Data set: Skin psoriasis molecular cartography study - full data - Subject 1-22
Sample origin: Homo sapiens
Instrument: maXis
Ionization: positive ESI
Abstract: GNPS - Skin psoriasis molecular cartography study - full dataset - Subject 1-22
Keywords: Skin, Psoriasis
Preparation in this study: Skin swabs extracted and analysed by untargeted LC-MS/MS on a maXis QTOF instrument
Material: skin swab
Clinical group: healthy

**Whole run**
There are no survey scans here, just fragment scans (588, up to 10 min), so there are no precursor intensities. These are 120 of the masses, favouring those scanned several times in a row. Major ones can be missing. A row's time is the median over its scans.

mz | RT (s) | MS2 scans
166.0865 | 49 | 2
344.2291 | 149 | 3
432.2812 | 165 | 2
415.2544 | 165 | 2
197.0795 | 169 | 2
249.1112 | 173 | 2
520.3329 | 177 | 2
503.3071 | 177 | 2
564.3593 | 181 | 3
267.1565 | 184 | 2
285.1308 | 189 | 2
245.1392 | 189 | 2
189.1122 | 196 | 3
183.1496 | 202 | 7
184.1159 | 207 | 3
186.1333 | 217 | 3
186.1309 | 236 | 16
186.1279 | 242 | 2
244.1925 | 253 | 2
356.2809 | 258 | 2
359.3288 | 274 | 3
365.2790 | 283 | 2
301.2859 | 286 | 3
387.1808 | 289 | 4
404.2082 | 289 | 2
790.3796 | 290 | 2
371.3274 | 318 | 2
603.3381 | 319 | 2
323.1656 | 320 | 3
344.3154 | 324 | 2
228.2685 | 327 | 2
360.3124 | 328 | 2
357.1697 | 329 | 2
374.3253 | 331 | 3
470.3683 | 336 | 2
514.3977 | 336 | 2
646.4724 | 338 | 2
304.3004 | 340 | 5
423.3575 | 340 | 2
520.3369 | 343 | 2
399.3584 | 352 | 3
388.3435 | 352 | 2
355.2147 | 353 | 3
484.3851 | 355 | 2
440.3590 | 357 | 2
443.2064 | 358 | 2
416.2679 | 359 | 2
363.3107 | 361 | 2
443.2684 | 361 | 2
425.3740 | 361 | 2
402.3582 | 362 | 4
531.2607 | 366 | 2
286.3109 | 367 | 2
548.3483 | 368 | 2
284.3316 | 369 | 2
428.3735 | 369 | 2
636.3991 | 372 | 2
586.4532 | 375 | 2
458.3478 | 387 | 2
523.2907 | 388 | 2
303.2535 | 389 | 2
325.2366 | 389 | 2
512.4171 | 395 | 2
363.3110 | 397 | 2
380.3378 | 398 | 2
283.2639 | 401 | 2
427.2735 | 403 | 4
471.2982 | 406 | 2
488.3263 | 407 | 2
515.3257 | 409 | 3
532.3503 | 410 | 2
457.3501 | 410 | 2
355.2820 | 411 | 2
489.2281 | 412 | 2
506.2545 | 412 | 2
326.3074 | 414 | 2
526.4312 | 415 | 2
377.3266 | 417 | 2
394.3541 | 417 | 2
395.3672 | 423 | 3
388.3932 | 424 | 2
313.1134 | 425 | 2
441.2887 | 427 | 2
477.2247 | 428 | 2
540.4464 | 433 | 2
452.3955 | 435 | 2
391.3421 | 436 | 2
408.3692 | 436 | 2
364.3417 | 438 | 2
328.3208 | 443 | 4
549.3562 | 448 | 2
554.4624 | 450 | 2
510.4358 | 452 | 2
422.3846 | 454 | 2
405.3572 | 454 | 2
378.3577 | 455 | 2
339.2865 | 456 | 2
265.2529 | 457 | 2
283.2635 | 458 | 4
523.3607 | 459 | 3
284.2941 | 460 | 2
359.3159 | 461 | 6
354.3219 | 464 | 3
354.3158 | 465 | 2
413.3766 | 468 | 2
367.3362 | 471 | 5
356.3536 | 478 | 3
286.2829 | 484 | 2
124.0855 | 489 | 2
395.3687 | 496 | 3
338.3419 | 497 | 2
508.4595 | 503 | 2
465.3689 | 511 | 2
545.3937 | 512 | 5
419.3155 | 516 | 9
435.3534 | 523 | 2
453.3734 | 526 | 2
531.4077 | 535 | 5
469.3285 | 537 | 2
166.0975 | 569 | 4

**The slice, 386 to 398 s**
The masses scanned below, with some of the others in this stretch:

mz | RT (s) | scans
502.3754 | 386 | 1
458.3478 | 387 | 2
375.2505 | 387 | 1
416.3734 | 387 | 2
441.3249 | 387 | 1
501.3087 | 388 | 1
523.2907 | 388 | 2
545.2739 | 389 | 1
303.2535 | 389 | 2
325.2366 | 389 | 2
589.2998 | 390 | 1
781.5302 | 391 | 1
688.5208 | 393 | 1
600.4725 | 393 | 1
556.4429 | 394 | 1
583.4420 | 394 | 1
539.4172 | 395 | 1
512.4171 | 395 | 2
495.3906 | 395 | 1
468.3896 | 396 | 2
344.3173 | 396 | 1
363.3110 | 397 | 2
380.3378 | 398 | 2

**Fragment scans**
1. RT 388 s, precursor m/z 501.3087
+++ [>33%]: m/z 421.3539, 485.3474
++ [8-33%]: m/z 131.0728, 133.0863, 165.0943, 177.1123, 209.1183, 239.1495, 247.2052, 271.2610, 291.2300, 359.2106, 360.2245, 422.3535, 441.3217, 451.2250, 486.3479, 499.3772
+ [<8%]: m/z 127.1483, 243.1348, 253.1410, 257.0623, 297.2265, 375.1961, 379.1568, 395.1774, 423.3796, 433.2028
Neutral losses: SO3 to 421.3539. Small ions: 127.1483 C9H19+.

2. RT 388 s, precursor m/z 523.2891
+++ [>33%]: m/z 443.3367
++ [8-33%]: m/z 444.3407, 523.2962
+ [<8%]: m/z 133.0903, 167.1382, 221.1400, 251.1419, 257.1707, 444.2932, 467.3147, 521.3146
Tentatively CCCCCCCCCCCCCOCCOCCOCCOCCOCCOS(=O)(=O)O or a related isomer (C23H48O9S, [M+Na]+). This scan alone may not settle the call. Confidence 0.53.

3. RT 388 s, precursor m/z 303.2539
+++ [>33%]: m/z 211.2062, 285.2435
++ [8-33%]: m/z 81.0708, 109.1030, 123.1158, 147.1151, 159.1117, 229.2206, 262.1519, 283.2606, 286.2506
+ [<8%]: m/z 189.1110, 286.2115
Neutral losses: H2O to 285.2435. Tentatively the lipid MG 14:0 (C17H34O4, [M+H]+). Confidence 0.52.

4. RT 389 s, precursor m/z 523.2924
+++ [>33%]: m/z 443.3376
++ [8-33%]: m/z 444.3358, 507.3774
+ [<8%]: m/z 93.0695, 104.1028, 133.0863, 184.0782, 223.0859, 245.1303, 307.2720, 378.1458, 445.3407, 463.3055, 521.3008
Neutral losses: SO3 to 443.3376. Ion formula C23H48NaO9S+; adduct and structure open. This scan alone may not settle the call.

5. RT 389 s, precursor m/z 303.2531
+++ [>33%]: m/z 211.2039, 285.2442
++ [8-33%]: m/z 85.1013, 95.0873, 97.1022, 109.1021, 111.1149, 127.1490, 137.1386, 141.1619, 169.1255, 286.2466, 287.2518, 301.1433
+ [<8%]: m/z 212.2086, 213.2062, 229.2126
Tentatively the lipid MG 14:0 (C17H34O4, [M+H]+). This scan alone may not settle the call. Confidence 0.55.

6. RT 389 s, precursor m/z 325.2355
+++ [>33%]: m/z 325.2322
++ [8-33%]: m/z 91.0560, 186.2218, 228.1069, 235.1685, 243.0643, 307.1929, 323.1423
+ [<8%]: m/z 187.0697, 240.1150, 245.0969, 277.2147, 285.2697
Comes out with scan 3, and together they fit one molecule, C17H34O4, as [M+H]+ there and [M+Na]+ here. So this ion is probably C17H34NaO4+.

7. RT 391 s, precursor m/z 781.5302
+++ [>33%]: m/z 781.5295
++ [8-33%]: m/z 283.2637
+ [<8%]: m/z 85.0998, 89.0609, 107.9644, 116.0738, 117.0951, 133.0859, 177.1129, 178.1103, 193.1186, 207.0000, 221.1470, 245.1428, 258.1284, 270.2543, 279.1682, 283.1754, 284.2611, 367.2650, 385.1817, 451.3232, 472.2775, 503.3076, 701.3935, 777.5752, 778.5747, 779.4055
Tentative composition C40H77O14+.

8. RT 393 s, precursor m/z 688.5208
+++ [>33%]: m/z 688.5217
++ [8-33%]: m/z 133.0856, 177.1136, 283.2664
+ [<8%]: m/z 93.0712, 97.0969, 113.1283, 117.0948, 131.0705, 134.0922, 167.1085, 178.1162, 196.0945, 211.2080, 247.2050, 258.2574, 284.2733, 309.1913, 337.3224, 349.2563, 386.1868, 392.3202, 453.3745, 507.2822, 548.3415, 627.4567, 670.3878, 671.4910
Neutral losses: NH3 to 671.4910. Tentative composition C34H74NO12+.

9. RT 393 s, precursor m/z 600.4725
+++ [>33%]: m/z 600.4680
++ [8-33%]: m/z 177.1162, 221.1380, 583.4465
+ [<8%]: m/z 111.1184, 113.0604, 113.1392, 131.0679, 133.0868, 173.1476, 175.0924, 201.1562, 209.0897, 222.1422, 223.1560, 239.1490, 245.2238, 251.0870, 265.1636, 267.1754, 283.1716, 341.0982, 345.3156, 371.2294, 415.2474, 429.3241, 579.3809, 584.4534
Neutral losses: NH3 to 583.4465. Ion formula C30H66NO10+; adduct and structure open. This scan alone may not settle the call.

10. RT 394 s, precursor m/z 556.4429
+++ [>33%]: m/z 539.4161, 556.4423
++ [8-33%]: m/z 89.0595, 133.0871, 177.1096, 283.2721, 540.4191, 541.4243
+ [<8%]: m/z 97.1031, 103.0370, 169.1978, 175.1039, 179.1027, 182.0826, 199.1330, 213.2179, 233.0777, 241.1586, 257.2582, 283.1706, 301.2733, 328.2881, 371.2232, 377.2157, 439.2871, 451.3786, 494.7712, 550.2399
Neutral losses: NH3 to 539.4161. Tentative composition C28H62NO9+. This scan alone may not settle the call.

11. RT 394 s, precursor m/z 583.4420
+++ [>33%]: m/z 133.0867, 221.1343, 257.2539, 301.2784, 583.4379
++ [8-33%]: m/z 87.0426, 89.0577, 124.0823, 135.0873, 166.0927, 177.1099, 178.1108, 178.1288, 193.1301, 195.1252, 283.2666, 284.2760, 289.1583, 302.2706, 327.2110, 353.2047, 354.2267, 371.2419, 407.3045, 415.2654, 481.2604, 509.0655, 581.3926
Ion formula C30H63O10+; adduct and structure open. This scan alone may not settle the call. Some main peaks are unassigned, so the spectrum may be mixed.

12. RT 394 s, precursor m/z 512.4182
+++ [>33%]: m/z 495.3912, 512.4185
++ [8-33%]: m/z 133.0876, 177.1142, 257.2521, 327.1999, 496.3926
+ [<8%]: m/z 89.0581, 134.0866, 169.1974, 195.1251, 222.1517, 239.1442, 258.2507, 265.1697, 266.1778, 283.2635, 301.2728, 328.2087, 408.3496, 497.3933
Neutral losses: NH3 to 495.3912. Tentatively Dodecylheptaglycol, CCCCCCCCCCCCOCCOCCOCCOCCOCCOCCOCCO or a related isomer (C26H54O8, [M+NH4]+). This scan alone may not settle the call. Confidence 0.60.

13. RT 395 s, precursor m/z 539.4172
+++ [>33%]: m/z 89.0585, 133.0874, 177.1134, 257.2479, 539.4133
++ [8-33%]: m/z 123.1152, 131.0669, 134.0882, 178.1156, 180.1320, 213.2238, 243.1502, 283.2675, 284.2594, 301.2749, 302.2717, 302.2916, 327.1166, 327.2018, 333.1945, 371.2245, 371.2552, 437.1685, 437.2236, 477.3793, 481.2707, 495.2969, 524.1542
Ion C28H59O9+, likely [M+H]+ of C28H58O9; structure open.

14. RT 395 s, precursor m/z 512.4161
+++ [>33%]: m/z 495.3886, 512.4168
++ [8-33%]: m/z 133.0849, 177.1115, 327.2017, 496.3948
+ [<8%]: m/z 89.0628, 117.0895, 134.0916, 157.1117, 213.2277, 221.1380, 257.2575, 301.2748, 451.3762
Neutral losses: NH3 to 495.3886. Tentatively Dodecylheptaglycol, CCCCCCCCCCCCOCCOCCOCCOCCOCCOCCOCCO or a related isomer (C26H54O8, [M+NH4]+). This scan alone may not settle the call. Confidence 0.55.

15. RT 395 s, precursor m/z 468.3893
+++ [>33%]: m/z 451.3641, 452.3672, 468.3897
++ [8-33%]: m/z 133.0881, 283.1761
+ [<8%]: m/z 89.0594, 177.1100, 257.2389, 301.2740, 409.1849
Neutral losses: NH3 to 451.3641. Tentatively Hexaethylene glycol monododecyl ether, CCCCCCCCCCCCOCCOCCOCCOCCOCCOCCO or a related isomer (C24H50O7, [M+NH4]+). Confidence 0.68. Class: Organooxygen compounds.

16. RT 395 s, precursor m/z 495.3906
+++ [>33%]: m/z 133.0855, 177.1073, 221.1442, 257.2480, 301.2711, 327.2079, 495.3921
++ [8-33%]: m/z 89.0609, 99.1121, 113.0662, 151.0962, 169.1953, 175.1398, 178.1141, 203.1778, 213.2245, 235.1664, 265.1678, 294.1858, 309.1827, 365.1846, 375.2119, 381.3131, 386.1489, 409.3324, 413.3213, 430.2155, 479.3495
Appears at about the same time as scan 12, and the two masses fit one molecule, C26H54O8, as [M+NH4]+ there and [M+H]+ here. The ion is then C26H55O8+.

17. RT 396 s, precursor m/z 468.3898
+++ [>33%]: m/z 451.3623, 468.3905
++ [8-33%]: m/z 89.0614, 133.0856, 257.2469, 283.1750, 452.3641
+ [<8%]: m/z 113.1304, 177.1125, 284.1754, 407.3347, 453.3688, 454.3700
Neutral losses: NH3 to 451.3623. Tentatively Hexaethylene glycol monododecyl ether, CCCCCCCCCCCCOCCOCCOCCOCCOCCOCCO or a related isomer (C24H50O7, [M+NH4]+). Confidence 0.69.

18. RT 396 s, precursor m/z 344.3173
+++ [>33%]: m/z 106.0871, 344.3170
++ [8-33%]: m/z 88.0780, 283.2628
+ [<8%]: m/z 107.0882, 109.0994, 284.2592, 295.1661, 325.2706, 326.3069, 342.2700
Likely N,N-bis(2-hydroxyethyl)hexadecanamide, CCCCCCCCCCCCCCCC(=O)N(CCO)CCO or a close isomer (C20H41NO3, [M+H]+). Confidence 0.77.

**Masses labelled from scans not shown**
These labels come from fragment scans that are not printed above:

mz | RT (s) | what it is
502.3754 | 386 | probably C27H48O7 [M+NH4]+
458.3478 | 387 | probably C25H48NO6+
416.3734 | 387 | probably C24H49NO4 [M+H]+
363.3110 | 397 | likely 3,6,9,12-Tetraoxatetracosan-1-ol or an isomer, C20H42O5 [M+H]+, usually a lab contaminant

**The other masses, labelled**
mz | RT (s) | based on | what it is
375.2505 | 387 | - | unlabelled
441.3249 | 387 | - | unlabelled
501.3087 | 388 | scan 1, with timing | probably [M+H]+ of the molecule that gives 523.2907 (tentatively CCCCCCCCCCCCCOCCOCCOCCOCCOCCOS(=O)(=O)O or an isomer), usually a lab contaminant
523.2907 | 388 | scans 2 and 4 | tentatively CCCCCCCCCCCCCOCCOCCOCCOCCOCCOS(=O)(=O)O or an isomer, C23H48O9S [M+Na]+, usually a lab contaminant
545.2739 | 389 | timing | probably [M+2Na-H]+ of the molecule that gives 523.2907 (tentatively CCCCCCCCCCCCCOCCOCCOCCOCCOCCOS(=O)(=O)O or an isomer), usually a lab contaminant
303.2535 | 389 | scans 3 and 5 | tentatively MG 14:0, C17H34O4 [M+H]+
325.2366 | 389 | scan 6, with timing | probably [M+Na]+ of the molecule that gives 303.2535 (tentatively MG 14:0)
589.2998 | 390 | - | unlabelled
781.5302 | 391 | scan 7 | tentatively C40H77O14+
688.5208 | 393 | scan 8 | tentatively C34H74NO12+
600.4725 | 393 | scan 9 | probably C30H66NO10+
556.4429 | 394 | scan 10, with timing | probably [M+NH4]+ of the molecule that gives 539.4172 (C28H58O9)
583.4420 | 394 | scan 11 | probably C30H63O10+ (the spectrum may be mixed)
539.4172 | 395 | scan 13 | probably C28H58O9 [M+H]+
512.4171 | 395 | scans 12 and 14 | tentatively Dodecylheptaglycol or an isomer, C26H54O8 [M+NH4]+, usually a lab contaminant
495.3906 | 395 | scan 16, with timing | probably [M+H]+ of the molecule that gives 512.4171 (tentatively Dodecylheptaglycol or an isomer), usually a lab contaminant
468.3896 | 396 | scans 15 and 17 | tentatively Hexaethylene glycol monododecyl ether or an isomer, C24H50O7 [M+NH4]+, usually a lab contaminant
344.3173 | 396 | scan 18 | likely N,N-bis(2-hydroxyethyl)hexadecanamide or an isomer, C20H41NO3 [M+H]+, usually a lab contaminant
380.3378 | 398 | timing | probably [M+NH4]+ of the molecule that gives 363.3110 (likely 3,6,9,12-Tetraoxatetracosan-1-ol or an isomer), usually a lab contaminant

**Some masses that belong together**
- At 388 s, 3 masses probably come from one molecule, tentatively CCCCCCCCCCCCCOCCOCCOCCOCCOCCOS(=O)(=O)O or an isomer (C23H48O9S), usually a lab contaminant: 523.2907 [M+Na]+, 501.3087 [M+H]+ and 545.2739 [M+2Na-H]+.
- At 389 s, 2 masses probably come from one molecule, tentatively MG 14:0 (C17H34O4): 303.2535 [M+H]+ and 325.2366 [M+Na]+.
- At 395 s, 2 masses probably come from one molecule, C28H58O9: 539.4172 [M+H]+ and 556.4429 [M+NH4]+.
- At 395 s, 2 masses probably come from one molecule, tentatively Dodecylheptaglycol or an isomer (C26H54O8), usually a lab contaminant: 512.4171 [M+NH4]+ and 495.3906 [M+H]+.
- At 397 s, 2 masses probably come from one molecule, likely 3,6,9,12-Tetraoxatetracosan-1-ol or an isomer (C20H42O5), usually a lab contaminant: 363.3110 [M+H]+ and 380.3378 [M+NH4]+.